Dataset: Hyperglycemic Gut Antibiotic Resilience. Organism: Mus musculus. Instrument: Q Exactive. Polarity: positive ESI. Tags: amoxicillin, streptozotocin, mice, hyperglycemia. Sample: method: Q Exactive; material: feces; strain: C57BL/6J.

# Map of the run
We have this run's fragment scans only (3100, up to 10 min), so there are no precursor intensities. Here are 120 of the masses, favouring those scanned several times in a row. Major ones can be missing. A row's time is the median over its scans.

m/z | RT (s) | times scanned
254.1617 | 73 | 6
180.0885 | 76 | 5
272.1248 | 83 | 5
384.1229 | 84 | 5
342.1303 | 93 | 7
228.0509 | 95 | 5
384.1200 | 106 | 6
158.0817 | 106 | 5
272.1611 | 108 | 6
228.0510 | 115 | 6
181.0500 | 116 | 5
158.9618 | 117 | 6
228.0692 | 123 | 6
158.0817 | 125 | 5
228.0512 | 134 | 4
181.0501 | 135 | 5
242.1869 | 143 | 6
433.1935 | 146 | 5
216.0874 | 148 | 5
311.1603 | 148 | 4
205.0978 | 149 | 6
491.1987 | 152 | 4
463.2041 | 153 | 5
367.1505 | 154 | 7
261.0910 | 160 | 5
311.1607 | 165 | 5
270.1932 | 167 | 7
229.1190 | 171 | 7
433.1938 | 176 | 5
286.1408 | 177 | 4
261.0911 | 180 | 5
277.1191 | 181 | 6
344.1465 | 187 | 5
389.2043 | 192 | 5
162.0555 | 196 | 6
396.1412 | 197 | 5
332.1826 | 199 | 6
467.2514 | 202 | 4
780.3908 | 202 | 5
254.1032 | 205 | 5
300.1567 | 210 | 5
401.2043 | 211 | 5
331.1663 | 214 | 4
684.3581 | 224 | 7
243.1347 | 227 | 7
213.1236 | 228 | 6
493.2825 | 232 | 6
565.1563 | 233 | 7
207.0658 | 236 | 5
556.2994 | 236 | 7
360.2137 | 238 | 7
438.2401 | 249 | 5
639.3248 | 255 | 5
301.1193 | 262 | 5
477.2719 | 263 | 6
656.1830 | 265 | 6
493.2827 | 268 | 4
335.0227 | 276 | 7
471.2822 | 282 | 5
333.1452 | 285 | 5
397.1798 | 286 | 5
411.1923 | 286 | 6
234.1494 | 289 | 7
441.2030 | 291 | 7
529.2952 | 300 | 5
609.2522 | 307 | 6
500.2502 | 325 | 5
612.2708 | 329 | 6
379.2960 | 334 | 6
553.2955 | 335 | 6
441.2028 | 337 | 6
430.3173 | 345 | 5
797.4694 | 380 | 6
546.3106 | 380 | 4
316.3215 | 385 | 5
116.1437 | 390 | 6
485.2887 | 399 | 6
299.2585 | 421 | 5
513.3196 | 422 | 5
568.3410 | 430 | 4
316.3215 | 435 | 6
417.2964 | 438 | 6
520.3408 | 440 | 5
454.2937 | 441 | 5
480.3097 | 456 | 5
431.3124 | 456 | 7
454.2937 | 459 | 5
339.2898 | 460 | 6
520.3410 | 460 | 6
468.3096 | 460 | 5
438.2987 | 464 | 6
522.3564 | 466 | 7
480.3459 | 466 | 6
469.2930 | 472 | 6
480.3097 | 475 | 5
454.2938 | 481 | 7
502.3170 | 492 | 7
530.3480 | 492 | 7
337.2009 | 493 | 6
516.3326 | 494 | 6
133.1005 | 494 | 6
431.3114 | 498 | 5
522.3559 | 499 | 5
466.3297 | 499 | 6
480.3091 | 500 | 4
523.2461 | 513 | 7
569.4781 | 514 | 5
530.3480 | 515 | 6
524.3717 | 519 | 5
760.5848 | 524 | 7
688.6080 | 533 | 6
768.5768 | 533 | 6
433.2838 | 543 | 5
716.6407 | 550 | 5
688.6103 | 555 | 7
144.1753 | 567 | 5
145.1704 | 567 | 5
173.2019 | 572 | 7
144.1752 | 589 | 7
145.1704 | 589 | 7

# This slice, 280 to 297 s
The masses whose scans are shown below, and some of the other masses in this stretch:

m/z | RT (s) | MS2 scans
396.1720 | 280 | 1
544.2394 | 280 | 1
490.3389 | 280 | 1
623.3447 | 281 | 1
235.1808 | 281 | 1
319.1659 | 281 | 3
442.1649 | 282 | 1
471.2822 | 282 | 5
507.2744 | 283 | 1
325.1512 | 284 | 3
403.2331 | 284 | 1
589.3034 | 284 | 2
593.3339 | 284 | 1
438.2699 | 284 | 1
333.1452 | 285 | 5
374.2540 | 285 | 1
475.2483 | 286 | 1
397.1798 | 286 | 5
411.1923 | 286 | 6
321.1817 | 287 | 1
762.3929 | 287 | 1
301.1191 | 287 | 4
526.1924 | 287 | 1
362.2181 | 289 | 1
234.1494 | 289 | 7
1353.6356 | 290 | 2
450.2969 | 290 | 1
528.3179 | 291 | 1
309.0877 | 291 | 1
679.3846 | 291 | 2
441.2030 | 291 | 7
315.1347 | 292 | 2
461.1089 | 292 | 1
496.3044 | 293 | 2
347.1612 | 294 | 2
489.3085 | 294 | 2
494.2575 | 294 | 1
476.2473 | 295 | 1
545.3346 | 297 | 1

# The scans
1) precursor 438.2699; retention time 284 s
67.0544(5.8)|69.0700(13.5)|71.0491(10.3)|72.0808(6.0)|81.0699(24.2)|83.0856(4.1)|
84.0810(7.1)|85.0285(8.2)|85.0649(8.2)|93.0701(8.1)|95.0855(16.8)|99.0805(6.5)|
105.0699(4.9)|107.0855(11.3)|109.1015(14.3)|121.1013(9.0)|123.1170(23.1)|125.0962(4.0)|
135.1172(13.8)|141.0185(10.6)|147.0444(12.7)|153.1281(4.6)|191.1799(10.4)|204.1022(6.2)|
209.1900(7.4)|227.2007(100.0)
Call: Candidate ion formulas, none certain: C20H40NO9+ 0.77. Under C20H40NO9+: fragment formulas: 227.2007 C14H27O2+, 209.1900 C14H25O+, 204.1022 C12H14NO2+, 191.1799 C14H23+, 153.1281 C10H17O+, 147.0444 C9H7O2+, 141.0185 C6H5O4+, 135.1172 C10H15+, 125.0962 C8H13O+, 123.1170 C9H15+, 121.1013 C9H13+, 109.1015 C8H13+, 107.0855 C8H11+, 105.0699 C8H9+, 99.0805 C6H11O+, 95.0855 C7H11+, 93.0701 C7H9+, 85.0649 C5H9O+, 85.0285 C4H5O2+, 83.0856 C6H11+, 81.0699 C6H9+, 71.0491 C4H7O+, 69.0700 C5H9+, 67.0544 C5H7+.

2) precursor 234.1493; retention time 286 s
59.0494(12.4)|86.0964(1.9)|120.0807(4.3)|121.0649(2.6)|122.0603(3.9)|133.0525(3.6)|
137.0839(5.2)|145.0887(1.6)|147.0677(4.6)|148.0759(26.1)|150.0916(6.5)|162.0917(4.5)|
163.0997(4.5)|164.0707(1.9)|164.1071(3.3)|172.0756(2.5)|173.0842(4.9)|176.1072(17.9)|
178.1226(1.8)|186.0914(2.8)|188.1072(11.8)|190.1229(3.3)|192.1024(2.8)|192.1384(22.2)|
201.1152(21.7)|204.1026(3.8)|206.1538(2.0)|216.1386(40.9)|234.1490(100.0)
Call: The ion is C14H20NO2+.
Peak assignments: 59.0494 = C3H7O+ | 86.0964 = C5H12N+ | 120.0807 = C8H10N+ | 121.0649 = C8H9O+ | 122.0603 = C7H8NO+ | 137.0839 = C8H11NO+• | 147.0677 = C9H9NO+• | 148.0759 = C9H10NO+ (C5H10O lost) | 150.0916 = C9H12NO+ (C5H8O lost) | 162.0917 = C10H12NO+ (C4H8O lost) | 163.0997 = C10H13NO+• | 164.0707 = C9H10NO2+ (C5H10 lost) | 164.1071 = C10H14NO+ (C4H6O lost) | 172.0756 = C11H10NO+ | 173.0842 = C11H11NO+• | 176.1072 = C11H14NO+ (C3H6O lost) | 178.1226 = C11H16NO+ (C3H4O lost) | 186.0914 = C12H12NO+ | 188.1072 = C12H14NO+ (C2H6O lost) | 190.1229 = C12H16NO+ (C2H4O lost) | 192.1024 = C11H14NO2+ (C3H6 lost) | 192.1384 = C12H18NO+ (C2H2O lost) | 201.1152 = C13H15NO+• | 204.1026 = C12H14NO2+ (C2H6 lost) | 206.1538 = C13H20NO+ (CO lost) | 216.1386 = C14H18NO+ (H2O lost) | 234.1490 = precursor

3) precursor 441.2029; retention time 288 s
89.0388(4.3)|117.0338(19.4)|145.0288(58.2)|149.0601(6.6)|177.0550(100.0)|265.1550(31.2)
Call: Tentative: Diferuloyl putrescine (C24H28N2O6, [M+H]+), COc1cc(C=CC(=O)NCCCCNC(=O)C=Cc2ccc(O)c(OC)c2)ccc1O, or a close isomer.
Peak assignments: 117.0338 = C8H5O+ | 145.0288 = C9H5O2+ | 149.0601 = C9H9O2+ | 177.0550 = C10H9O3+ | 265.1550 = C14H21N2O3+

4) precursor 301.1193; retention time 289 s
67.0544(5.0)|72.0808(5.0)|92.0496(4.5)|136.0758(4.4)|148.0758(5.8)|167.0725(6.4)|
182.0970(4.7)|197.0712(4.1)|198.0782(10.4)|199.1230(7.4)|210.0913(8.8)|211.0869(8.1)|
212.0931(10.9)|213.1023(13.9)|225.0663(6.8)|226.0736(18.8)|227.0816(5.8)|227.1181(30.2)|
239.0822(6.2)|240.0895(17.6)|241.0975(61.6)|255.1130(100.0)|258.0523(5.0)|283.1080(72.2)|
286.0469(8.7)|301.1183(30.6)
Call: The ion is C16H17N2O4+.
Peak assignments: 67.0544 = C5H7+ | 72.0808 = C4H10N+ | 92.0496 = C6H6N+ | 136.0758 = C8H10NO+ | 148.0758 = C9H10NO+ | 182.0970 = C13H12N+ | 197.0712 = C12H9N2O+ | 198.0782 = C12H10N2O+• | 199.1230 = C13H15N2+ | 210.0913 = C14H12NO+ (C2H5NO3 lost) | 211.0869 = C13H11N2O+ (C3H6O3 lost) | 213.1023 = C13H13N2O+ (C3H4O3 lost) | 225.0663 = C13H9N2O2+ (C3H8O2 lost) | 226.0736 = C13H10N2O2+• | 227.0816 = C13H11N2O2+ (C3H6O2 lost) | 227.1181 = C14H15N2O+ (C2H2O3 lost) | 239.0822 = C14H11N2O2+ (C2H6O2 lost) | 240.0895 = C14H12N2O2+• | 241.0975 = C14H13N2O2+ (C2H4O2 lost) | 255.1130 = C15H15N2O2+ (CH2O2 lost) | 283.1080 = C16H15N2O3+ (H2O lost) | 301.1183 = precursor

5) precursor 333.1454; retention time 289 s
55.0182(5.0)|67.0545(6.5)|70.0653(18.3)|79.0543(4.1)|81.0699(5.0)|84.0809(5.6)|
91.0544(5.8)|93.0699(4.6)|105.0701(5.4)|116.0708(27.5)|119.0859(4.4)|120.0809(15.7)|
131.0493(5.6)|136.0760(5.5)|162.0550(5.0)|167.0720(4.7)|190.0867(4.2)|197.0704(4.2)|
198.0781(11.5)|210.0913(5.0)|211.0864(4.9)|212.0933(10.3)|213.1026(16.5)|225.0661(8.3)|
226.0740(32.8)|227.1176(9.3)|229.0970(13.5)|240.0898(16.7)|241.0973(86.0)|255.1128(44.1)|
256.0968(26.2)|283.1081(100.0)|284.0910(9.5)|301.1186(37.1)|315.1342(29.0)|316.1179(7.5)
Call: C17H21N2O5+; most likely C17H20N2O5 as [M+H]+. No structure assigned.
Peak assignments: 55.0182 = C3H3O+ | 67.0545 = C5H7+ | 70.0653 = C4H8N+ | 79.0543 = C6H7+ | 81.0699 = C6H9+ | 84.0809 = C5H10N+ | 91.0544 = C7H7+ | 93.0699 = C7H9+ | 105.0701 = C8H9+ | 116.0708 = C5H10NO2+ | 119.0859 = C9H11+ | 120.0809 = C8H10N+ | 131.0493 = C9H7O+ | 136.0760 = C8H10NO+ | 162.0550 = C9H8NO2+ | 190.0867 = C11H12NO2+ | 197.0704 = C12H9N2O+ | 198.0781 = C12H10N2O+• | 210.0913 = C14H12NO+ | 211.0864 = C13H11N2O+ | 213.1026 = C13H13N2O+ | 226.0740 = C13H10N2O2+• | 227.1176 = C14H15N2O+ | 229.0970 = C13H13N2O2+ | 240.0898 = C14H12N2O2+• | 241.0973 = C14H13N2O2+ (C3H8O3 lost) | 255.1128 = C15H15N2O2+ (C2H6O3 lost) | 256.0968 = C15H14NO3+ (C2H7NO2 lost) | 283.1081 = C16H15N2O3+ | 284.0910 = C16H14NO4+ | 301.1186 = C16H17N2O4+ (CH4O lost) | 315.1342 = C17H19N2O4+ (H2O lost) | 316.1179 = C17H18NO5+ (NH3 lost)

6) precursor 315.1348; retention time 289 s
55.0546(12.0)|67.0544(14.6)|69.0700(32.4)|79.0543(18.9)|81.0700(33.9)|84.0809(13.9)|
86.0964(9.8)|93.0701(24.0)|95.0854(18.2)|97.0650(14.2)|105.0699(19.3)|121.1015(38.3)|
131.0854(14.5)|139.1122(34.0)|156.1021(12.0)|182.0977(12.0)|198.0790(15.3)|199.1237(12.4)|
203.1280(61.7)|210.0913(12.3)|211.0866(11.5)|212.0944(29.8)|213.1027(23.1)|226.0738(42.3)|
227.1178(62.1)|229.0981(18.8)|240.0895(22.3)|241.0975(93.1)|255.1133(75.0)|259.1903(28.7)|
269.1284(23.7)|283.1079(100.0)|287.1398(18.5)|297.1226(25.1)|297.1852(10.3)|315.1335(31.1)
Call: The ion is C17H19N2O4+.
Peak assignments: 55.0546 = C4H7+ | 67.0544 = C5H7+ | 69.0700 = C5H9+ | 79.0543 = C6H7+ | 81.0700 = C6H9+ | 84.0809 = C5H10N+ | 86.0964 = C5H12N+ | 93.0701 = C7H9+ | 95.0854 = C7H11+ | 97.0650 = C6H9O+ | 105.0699 = C8H9+ | 121.1015 = C9H13+ | 131.0854 = C10H11+ | 139.1122 = C9H15O+ | 156.1021 = C8H14NO2+ | 198.0790 = C12H10N2O+• | 199.1237 = C13H15N2+ | 210.0913 = C14H12NO+ | 211.0866 = C13H11N2O+ | 212.0944 = C13H12N2O+• | 213.1027 = C13H13N2O+ | 226.0738 = C13H10N2O2+• | 227.1178 = C14H15N2O+ (C3H4O3 lost) | 229.0981 = C13H13N2O2+ (C4H6O2 lost) | 240.0895 = C14H12N2O2+• | 241.0975 = C14H13N2O2+ (C3H6O2 lost) | 255.1133 = C15H15N2O2+ (C2H4O2 lost) | 269.1284 = C16H17N2O2+ (CH2O2 lost) | 283.1079 = C16H15N2O3+ (CH4O lost) | 287.1398 = C16H19N2O3+ (CO lost) | 297.1226 = C17H17N2O3+ (H2O lost) | 315.1335 = precursor

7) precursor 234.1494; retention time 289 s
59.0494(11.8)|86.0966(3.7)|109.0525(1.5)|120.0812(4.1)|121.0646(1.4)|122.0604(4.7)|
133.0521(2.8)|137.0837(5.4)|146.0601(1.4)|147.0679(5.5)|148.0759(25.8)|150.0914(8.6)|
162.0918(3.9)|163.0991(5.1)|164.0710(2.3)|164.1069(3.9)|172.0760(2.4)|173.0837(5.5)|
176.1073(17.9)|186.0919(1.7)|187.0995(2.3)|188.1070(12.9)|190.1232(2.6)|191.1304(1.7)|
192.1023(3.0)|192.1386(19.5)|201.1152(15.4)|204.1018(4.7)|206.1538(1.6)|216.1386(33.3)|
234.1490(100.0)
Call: The ion is C14H20NO2+.
Peak assignments: 59.0494 = C3H7O+ | 86.0966 = C5H12N+ | 120.0812 = C8H10N+ | 121.0646 = C8H9O+ | 122.0604 = C7H8NO+ | 137.0837 = C8H11NO+• | 146.0601 = C9H8NO+ (C5H12O lost) | 147.0679 = C9H9NO+• | 148.0759 = C9H10NO+ (C5H10O lost) | 150.0914 = C9H12NO+ (C5H8O lost) | 162.0918 = C10H12NO+ (C4H8O lost) | 163.0991 = C10H13NO+• | 164.0710 = C9H10NO2+ (C5H10 lost) | 164.1069 = C10H14NO+ (C4H6O lost) | 172.0760 = C11H10NO+ | 173.0837 = C11H11NO+• | 176.1073 = C11H14NO+ (C3H6O lost) | 186.0919 = C12H12NO+ | 188.1070 = C12H14NO+ (C2H6O lost) | 190.1232 = C12H16NO+ (C2H4O lost) | 192.1023 = C11H14NO2+ (C3H6 lost) | 192.1386 = C12H18NO+ (C2H2O lost) | 201.1152 = C13H15NO+• | 204.1018 = C12H14NO2+ (C2H6 lost) | 206.1538 = C13H20NO+ (CO lost) | 216.1386 = C14H18NO+ (H2O lost) | 234.1490 = precursor

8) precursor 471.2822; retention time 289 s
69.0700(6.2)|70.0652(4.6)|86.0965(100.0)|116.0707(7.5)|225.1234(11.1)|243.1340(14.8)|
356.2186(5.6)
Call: C22H39N4O7+; most likely C22H38N4O7 as [M+H]+. No structure assigned.
Peak assignments: 69.0700 = C5H9+ | 70.0652 = C4H8N+ | 86.0965 = C5H12N+ | 116.0707 = C5H10NO2+ | 225.1234 = C11H17N2O3+ | 243.1340 = C11H19N2O4+ | 356.2186 = C17H30N3O5+

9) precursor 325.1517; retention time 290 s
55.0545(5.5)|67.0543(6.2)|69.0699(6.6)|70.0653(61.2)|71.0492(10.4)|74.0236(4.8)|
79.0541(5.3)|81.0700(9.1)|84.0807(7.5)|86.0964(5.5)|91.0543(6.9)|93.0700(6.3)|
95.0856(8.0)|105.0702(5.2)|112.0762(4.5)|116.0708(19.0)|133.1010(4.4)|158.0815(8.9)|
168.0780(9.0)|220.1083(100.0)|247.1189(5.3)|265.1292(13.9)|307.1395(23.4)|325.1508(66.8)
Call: C14H21N4O5+; most likely C14H20N4O5 as [M+H]+. No structure assigned. Likely class: Carboxylic acids and derivatives.
Peak assignments: 55.0545 = C4H7+ | 67.0543 = C5H7+ | 69.0699 = C5H9+ | 70.0653 = C4H8N+ | 71.0492 = C4H7O+ | 74.0236 = C2H4NO2+ | 79.0541 = C6H7+ | 81.0700 = C6H9+ | 84.0807 = C5H10N+ | 86.0964 = C5H12N+ | 91.0543 = C7H7+ | 93.0700 = C7H9+ | 95.0856 = C7H11+ | 105.0702 = C8H9+ | 112.0762 = C6H10NO+ | 116.0708 = C5H10NO2+ | 133.1010 = C10H13+ | 158.0815 = C7H12NO3+ | 220.1083 = C11H14N3O2+ | 247.1189 = C12H15N4O2+ (C2H6O3 lost) | 265.1292 = C12H17N4O3+ (C2H4O2 lost) | 307.1395 = C14H19N4O4+ (H2O lost) | 325.1508 = precursor

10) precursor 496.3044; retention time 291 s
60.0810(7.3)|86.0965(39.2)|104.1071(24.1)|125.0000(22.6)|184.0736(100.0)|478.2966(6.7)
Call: Lipid PC 15:0 (C23H46NO8P, [M+H]+); chains and positions are not fixed.
Peak assignments: 60.0810 = C3H10N+ | 86.0965 = C5H12N+ | 104.1071 = C5H14NO+ | 125.0000 = C2H6O4P+ | 184.0736 = C5H15NO4P+

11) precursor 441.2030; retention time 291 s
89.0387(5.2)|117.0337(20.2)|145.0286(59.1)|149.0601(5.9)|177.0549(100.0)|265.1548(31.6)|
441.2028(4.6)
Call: Level 3: C24H28N2O6 | [M+H]+ | Diferuloyl putrescine or isomer | COc1cc(C=CC(=O)NCCCCNC(=O)C=Cc2ccc(O)c(OC)c2)ccc1O.
Peak assignments: 117.0337 = C8H5O+ | 145.0286 = C9H5O2+ | 149.0601 = C9H9O2+ | 177.0549 = C10H9O3+ | 265.1548 = C14H21N2O3+ | 441.2028 = precursor

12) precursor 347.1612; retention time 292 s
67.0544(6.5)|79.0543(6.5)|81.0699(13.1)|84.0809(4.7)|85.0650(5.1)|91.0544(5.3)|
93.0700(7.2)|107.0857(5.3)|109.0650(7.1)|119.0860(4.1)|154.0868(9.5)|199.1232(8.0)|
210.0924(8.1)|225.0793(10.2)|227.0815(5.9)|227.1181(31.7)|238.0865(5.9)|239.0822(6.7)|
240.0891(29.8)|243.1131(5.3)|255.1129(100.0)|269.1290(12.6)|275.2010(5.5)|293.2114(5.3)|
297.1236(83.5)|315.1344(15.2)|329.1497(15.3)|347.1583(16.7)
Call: C18H23N2O5+; most likely C18H22N2O5 as [M+H]+. No structure assigned.
Peak assignments: 67.0544 = C5H7+ | 79.0543 = C6H7+ | 81.0699 = C6H9+ | 84.0809 = C5H10N+ | 85.0650 = C5H9O+ | 91.0544 = C7H7+ | 93.0700 = C7H9+ | 107.0857 = C8H11+ | 109.0650 = C7H9O+ | 119.0860 = C9H11+ | 154.0868 = C8H12NO2+ | 199.1232 = C13H15N2+ | 210.0924 = C14H12NO+ | 225.0793 = C14H11NO2+• | 227.0815 = C13H11N2O2+ | 227.1181 = C14H15N2O+ | 238.0865 = C15H12NO2+ | 240.0891 = C14H12N2O2+• | 243.1131 = C14H15N2O2+ | 255.1129 = C15H15N2O2+ (C3H8O3 lost) | 269.1290 = C16H17N2O2+ (C2H6O3 lost) | 297.1236 = C17H17N2O3+ | 315.1344 = C17H19N2O4+ (CH4O lost) | 329.1497 = C18H21N2O4+ (H2O lost) | 347.1583 = precursor

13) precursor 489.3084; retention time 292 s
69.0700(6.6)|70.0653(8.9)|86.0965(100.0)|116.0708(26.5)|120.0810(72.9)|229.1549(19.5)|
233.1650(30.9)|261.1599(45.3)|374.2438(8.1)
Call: C26H41N4O5+; most likely C26H40N4O5 as [M+H]+. No structure assigned. Likely class: Polypeptides.
Peak assignments: 69.0700 = C5H9+ | 70.0653 = C4H8N+ | 86.0965 = C5H12N+ | 116.0708 = C5H10NO2+ | 120.0810 = C8H10N+ | 229.1549 = C11H21N2O3+ | 233.1650 = C14H21N2O+ | 261.1599 = C15H21N2O2+ | 374.2438 = C21H32N3O3+
Candidates for C26H40N4O5 [M+H]+, with the chance of each: 9% CCC(C)C(N)C(=O)NC(Cc1ccccc1)C(=O)NC(C(=O)N1CCCC1C(=O)O)C(C)CC (in silico) | 3% CCC(C)C(N)C(=O)NC(Cc1ccccc1)C(=O)NC(CC(C)C)C(=O)N1CCCC1C(=O)O (in silico) | 3% CCC(C)C(NC(=O)C(Cc1ccccc1)NC(=O)C(N)CC(C)C)C(=O)N1CCCC1C(=O)O (in silico) | 85% something else

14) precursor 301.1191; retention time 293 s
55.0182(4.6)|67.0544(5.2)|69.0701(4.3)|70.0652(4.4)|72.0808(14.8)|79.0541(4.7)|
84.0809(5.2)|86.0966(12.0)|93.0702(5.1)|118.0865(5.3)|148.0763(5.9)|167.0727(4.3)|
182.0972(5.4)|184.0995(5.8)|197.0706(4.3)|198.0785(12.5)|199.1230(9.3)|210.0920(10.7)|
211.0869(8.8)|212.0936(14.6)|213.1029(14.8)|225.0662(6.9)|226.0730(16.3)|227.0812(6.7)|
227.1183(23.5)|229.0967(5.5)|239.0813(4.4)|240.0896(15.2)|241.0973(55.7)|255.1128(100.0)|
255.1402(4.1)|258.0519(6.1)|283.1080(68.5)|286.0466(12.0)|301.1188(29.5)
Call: The ion is C16H17N2O4+.
Peak assignments: 55.0182 = C3H3O+ | 67.0544 = C5H7+ | 69.0701 = C5H9+ | 70.0652 = C4H8N+ | 72.0808 = C4H10N+ | 79.0541 = C6H7+ | 84.0809 = C5H10N+ | 93.0702 = C7H9+ | 148.0763 = C9H10NO+ | 182.0972 = C13H12N+ | 197.0706 = C12H9N2O+ | 198.0785 = C12H10N2O+• | 199.1230 = C13H15N2+ | 210.0920 = C14H12NO+ (C2H5NO3 lost) | 211.0869 = C13H11N2O+ (C3H6O3 lost) | 213.1029 = C13H13N2O+ (C3H4O3 lost) | 225.0662 = C13H9N2O2+ (C3H8O2 lost) | 226.0730 = C13H10N2O2+• | 227.0812 = C13H11N2O2+ (C3H6O2 lost) | 227.1183 = C14H15N2O+ (C2H2O3 lost) | 229.0967 = C13H13N2O2+ (C3H4O2 lost) | 239.0813 = C14H11N2O2+ (C2H6O2 lost) | 240.0896 = C14H12N2O2+• | 241.0973 = C14H13N2O2+ (C2H4O2 lost) | 255.1128 = C15H15N2O2+ (CH2O2 lost) | 283.1080 = C16H15N2O3+ (H2O lost) | 301.1188 = precursor

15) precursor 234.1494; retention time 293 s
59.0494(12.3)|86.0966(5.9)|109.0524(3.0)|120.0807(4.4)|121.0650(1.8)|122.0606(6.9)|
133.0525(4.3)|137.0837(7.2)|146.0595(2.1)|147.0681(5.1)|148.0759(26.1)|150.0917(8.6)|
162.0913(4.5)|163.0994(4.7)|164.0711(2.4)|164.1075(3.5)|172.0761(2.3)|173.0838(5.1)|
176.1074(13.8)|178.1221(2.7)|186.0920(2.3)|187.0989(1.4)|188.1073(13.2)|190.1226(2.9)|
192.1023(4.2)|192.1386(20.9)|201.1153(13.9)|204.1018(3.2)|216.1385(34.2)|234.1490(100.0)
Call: The ion is C14H20NO2+.
Peak assignments: 59.0494 = C3H7O+ | 86.0966 = C5H12N+ | 120.0807 = C8H10N+ | 121.0650 = C8H9O+ | 122.0606 = C7H8NO+ | 133.0525 = C8H7NO+• | 137.0837 = C8H11NO+• | 146.0595 = C9H8NO+ (C5H12O lost) | 147.0681 = C9H9NO+• | 148.0759 = C9H10NO+ (C5H10O lost) | 150.0917 = C9H12NO+ (C5H8O lost) | 162.0913 = C10H12NO+ (C4H8O lost) | 163.0994 = C10H13NO+• | 164.0711 = C9H10NO2+ (C5H10 lost) | 164.1075 = C10H14NO+ (C4H6O lost) | 172.0761 = C11H10NO+ | 173.0838 = C11H11NO+• | 176.1074 = C11H14NO+ (C3H6O lost) | 178.1221 = C11H16NO+ (C3H4O lost) | 186.0920 = C12H12NO+ | 188.1073 = C12H14NO+ (C2H6O lost) | 190.1226 = C12H16NO+ (C2H4O lost) | 192.1023 = C11H14NO2+ (C3H6 lost) | 192.1386 = C12H18NO+ (C2H2O lost) | 201.1153 = C13H15NO+• | 204.1018 = C12H14NO2+ (C2H6 lost) | 216.1385 = C14H18NO+ (H2O lost) | 234.1490 = precursor

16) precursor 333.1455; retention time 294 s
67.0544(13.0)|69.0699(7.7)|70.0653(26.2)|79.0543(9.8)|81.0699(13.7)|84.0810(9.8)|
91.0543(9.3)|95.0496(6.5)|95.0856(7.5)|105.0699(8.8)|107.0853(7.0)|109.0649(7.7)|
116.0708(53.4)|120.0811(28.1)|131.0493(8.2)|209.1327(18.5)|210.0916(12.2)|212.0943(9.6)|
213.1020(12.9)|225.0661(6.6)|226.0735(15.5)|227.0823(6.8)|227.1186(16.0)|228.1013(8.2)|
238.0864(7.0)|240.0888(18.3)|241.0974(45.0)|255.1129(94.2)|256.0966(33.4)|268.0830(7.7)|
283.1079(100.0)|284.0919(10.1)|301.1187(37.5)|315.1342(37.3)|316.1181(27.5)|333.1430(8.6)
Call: C17H21N2O5+; most likely C17H20N2O5 as [M+H]+. No structure assigned.
Peak assignments: 67.0544 = C5H7+ | 69.0699 = C5H9+ | 70.0653 = C4H8N+ | 79.0543 = C6H7+ | 81.0699 = C6H9+ | 84.0810 = C5H10N+ | 91.0543 = C7H7+ | 95.0496 = C6H7O+ | 95.0856 = C7H11+ | 105.0699 = C8H9+ | 107.0853 = C8H11+ | 109.0649 = C7H9O+ | 116.0708 = C5H10NO2+ | 120.0811 = C8H10N+ | 131.0493 = C9H7O+ | 209.1327 = C16H17+ | 210.0916 = C14H12NO+ | 213.1020 = C13H13N2O+ | 226.0735 = C13H10N2O2+• | 227.0823 = C13H11N2O2+ | 227.1186 = C14H15N2O+ | 228.1013 = C14H14NO2+ | 238.0864 = C15H12NO2+ | 240.0888 = C14H12N2O2+• | 241.0974 = C14H13N2O2+ (C3H8O3 lost) | 255.1129 = C15H15N2O2+ (C2H6O3 lost) | 256.0966 = C15H14NO3+ (C2H7NO2 lost) | 283.1079 = C16H15N2O3+ | 284.0919 = C16H14NO4+ | 301.1187 = C16H17N2O4+ (CH4O lost) | 315.1342 = C17H19N2O4+ (H2O lost) | 316.1181 = C17H18NO5+ (NH3 lost) | 333.1430 = precursor

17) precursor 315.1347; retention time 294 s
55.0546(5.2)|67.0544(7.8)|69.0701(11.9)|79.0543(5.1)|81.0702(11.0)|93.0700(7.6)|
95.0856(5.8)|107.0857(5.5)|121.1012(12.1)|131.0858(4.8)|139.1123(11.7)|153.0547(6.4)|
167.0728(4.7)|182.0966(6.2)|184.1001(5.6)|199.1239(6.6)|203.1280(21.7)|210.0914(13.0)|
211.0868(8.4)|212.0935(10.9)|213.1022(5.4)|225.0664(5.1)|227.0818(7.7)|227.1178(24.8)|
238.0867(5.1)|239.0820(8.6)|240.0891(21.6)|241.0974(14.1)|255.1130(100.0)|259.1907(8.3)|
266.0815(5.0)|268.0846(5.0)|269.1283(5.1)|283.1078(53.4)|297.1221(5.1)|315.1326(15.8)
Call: The ion is C17H19N2O4+.
Peak assignments: 55.0546 = C4H7+ | 67.0544 = C5H7+ | 69.0701 = C5H9+ | 79.0543 = C6H7+ | 81.0702 = C6H9+ | 93.0700 = C7H9+ | 95.0856 = C7H11+ | 107.0857 = C8H11+ | 121.1012 = C9H13+ | 131.0858 = C10H11+ | 139.1123 = C9H15O+ | 153.0547 = C8H9O3+ | 182.0966 = C13H12N+ | 199.1239 = C13H15N2+ | 210.0914 = C14H12NO+ | 211.0868 = C13H11N2O+ | 213.1022 = C13H13N2O+ | 225.0664 = C13H9N2O2+ (C4H10O2 lost) | 227.0818 = C13H11N2O2+ (C4H8O2 lost) | 227.1178 = C14H15N2O+ (C3H4O3 lost) | 238.0867 = C15H12NO2+ (C2H7NO2 lost) | 239.0820 = C14H11N2O2+ (C3H8O2 lost) | 240.0891 = C14H12N2O2+• | 241.0974 = C14H13N2O2+ (C3H6O2 lost) | 255.1130 = C15H15N2O2+ (C2H4O2 lost) | 266.0815 = C16H12NO3+ | 269.1283 = C16H17N2O2+ (CH2O2 lost) | 283.1078 = C16H15N2O3+ (CH4O lost) | 315.1326 = precursor

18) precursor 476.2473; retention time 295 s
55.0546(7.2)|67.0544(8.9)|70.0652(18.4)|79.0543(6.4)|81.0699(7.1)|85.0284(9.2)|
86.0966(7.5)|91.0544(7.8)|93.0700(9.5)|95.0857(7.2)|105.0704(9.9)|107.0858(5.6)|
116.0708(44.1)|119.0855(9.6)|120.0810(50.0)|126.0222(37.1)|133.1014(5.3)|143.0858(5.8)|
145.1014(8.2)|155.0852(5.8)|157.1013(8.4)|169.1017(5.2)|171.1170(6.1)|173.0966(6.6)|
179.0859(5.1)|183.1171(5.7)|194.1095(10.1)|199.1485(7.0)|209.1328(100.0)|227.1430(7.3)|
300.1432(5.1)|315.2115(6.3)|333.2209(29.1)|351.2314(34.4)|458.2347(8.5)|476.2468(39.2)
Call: Candidate ion formulas, none certain: C26H38NO5S+ 0.89. Under C26H38NO5S+: fragments: 458.2347 C26H36NO4S+, 351.2314 C24H31O2+, 333.2209 C24H29O+, 315.2115 C24H27+, 300.1432 C18H22NOS+, 227.1430 C16H19O+, 209.1328 C16H17+, 199.1485 C15H19+, 183.1171 C14H15+, 179.0859 C14H11+, 173.0966 C12H13O+, 171.1170 C13H15+, 169.1017 C13H13+, 157.1013 C12H13+, 155.0852 C12H11+, 145.1014 C11H13+, 143.0858 C11H11+, 133.1014 C10H13+, 126.0222 C2H8NO3S+, 120.0810 C8H10N+, 119.0855 C9H11+, 116.0708 C5H10NO2+, 107.0858 C8H11+, 105.0704 C8H9+, 95.0857 C7H11+, 93.0700 C7H9+, 91.0544 C7H7+, 86.0966 C5H12N+, 85.0284 C4H5O2+, 81.0699 C6H9+, 79.0543 C6H7+, 70.0652 C4H8N+, 67.0544 C5H7+, 55.0546 C4H7+. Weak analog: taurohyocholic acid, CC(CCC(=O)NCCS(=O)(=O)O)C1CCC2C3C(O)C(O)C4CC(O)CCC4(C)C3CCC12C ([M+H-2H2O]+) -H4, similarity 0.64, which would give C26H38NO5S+.

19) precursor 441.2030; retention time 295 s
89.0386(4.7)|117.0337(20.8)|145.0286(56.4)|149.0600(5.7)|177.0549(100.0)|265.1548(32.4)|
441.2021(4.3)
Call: Formula C24H28N2O6, ion [M+H]+. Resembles Diferuloyl putrescine (C(=Cc1ccc(O)c(OC)c1)C(=O)NCCCCNC(=O)C=Cc1ccc(O)c(OC)c1) but not peak for peak; possibly an isomer.
Peak assignments: 117.0337 = C8H5O+ | 145.0286 = C9H5O2+ | 149.0600 = C9H9O2+ | 177.0549 = C10H9O3+ | 265.1548 = C14H21N2O3+ | 441.2021 = precursor

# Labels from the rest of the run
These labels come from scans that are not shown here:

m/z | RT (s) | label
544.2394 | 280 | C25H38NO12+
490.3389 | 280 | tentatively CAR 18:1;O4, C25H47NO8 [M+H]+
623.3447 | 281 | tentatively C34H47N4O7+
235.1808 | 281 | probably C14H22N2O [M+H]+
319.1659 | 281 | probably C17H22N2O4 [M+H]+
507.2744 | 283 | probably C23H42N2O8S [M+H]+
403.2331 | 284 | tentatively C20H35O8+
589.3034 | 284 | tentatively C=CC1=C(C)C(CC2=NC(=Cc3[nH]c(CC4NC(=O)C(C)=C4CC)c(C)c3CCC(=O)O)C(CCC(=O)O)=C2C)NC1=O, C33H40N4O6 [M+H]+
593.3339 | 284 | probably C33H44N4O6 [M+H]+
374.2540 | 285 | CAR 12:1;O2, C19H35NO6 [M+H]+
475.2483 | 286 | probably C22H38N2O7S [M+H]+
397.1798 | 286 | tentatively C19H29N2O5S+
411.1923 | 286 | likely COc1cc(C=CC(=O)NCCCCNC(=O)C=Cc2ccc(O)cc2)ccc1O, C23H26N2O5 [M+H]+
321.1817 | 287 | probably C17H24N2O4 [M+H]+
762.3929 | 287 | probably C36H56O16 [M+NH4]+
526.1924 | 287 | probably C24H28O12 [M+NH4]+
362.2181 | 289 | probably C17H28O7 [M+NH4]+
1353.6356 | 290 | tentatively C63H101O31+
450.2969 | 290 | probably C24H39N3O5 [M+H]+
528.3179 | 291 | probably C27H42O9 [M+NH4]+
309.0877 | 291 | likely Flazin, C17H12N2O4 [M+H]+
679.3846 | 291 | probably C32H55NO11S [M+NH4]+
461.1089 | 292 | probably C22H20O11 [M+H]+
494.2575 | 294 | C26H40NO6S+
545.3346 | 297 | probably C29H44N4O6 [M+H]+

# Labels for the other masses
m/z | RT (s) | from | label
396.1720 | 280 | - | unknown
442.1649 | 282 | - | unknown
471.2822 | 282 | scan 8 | probably C22H38N4O7 [M+H]+
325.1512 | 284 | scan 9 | probably C14H20N4O5 [M+H]+
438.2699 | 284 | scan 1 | unknown
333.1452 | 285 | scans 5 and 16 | probably C17H20N2O5 [M+H]+
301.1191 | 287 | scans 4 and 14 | C16H17N2O4+
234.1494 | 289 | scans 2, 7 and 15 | C14H20NO2+
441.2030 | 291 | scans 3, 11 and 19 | tentatively Diferuloyl putrescine or an isomer, C24H28N2O6 [M+H]+
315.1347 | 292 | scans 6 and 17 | C17H19N2O4+
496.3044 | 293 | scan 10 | PC 15:0, C23H46NO8P [M+H]+
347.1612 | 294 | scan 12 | probably C18H22N2O5 [M+H]+
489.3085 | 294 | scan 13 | probably C26H40N4O5 [M+H]+
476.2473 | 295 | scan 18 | unknown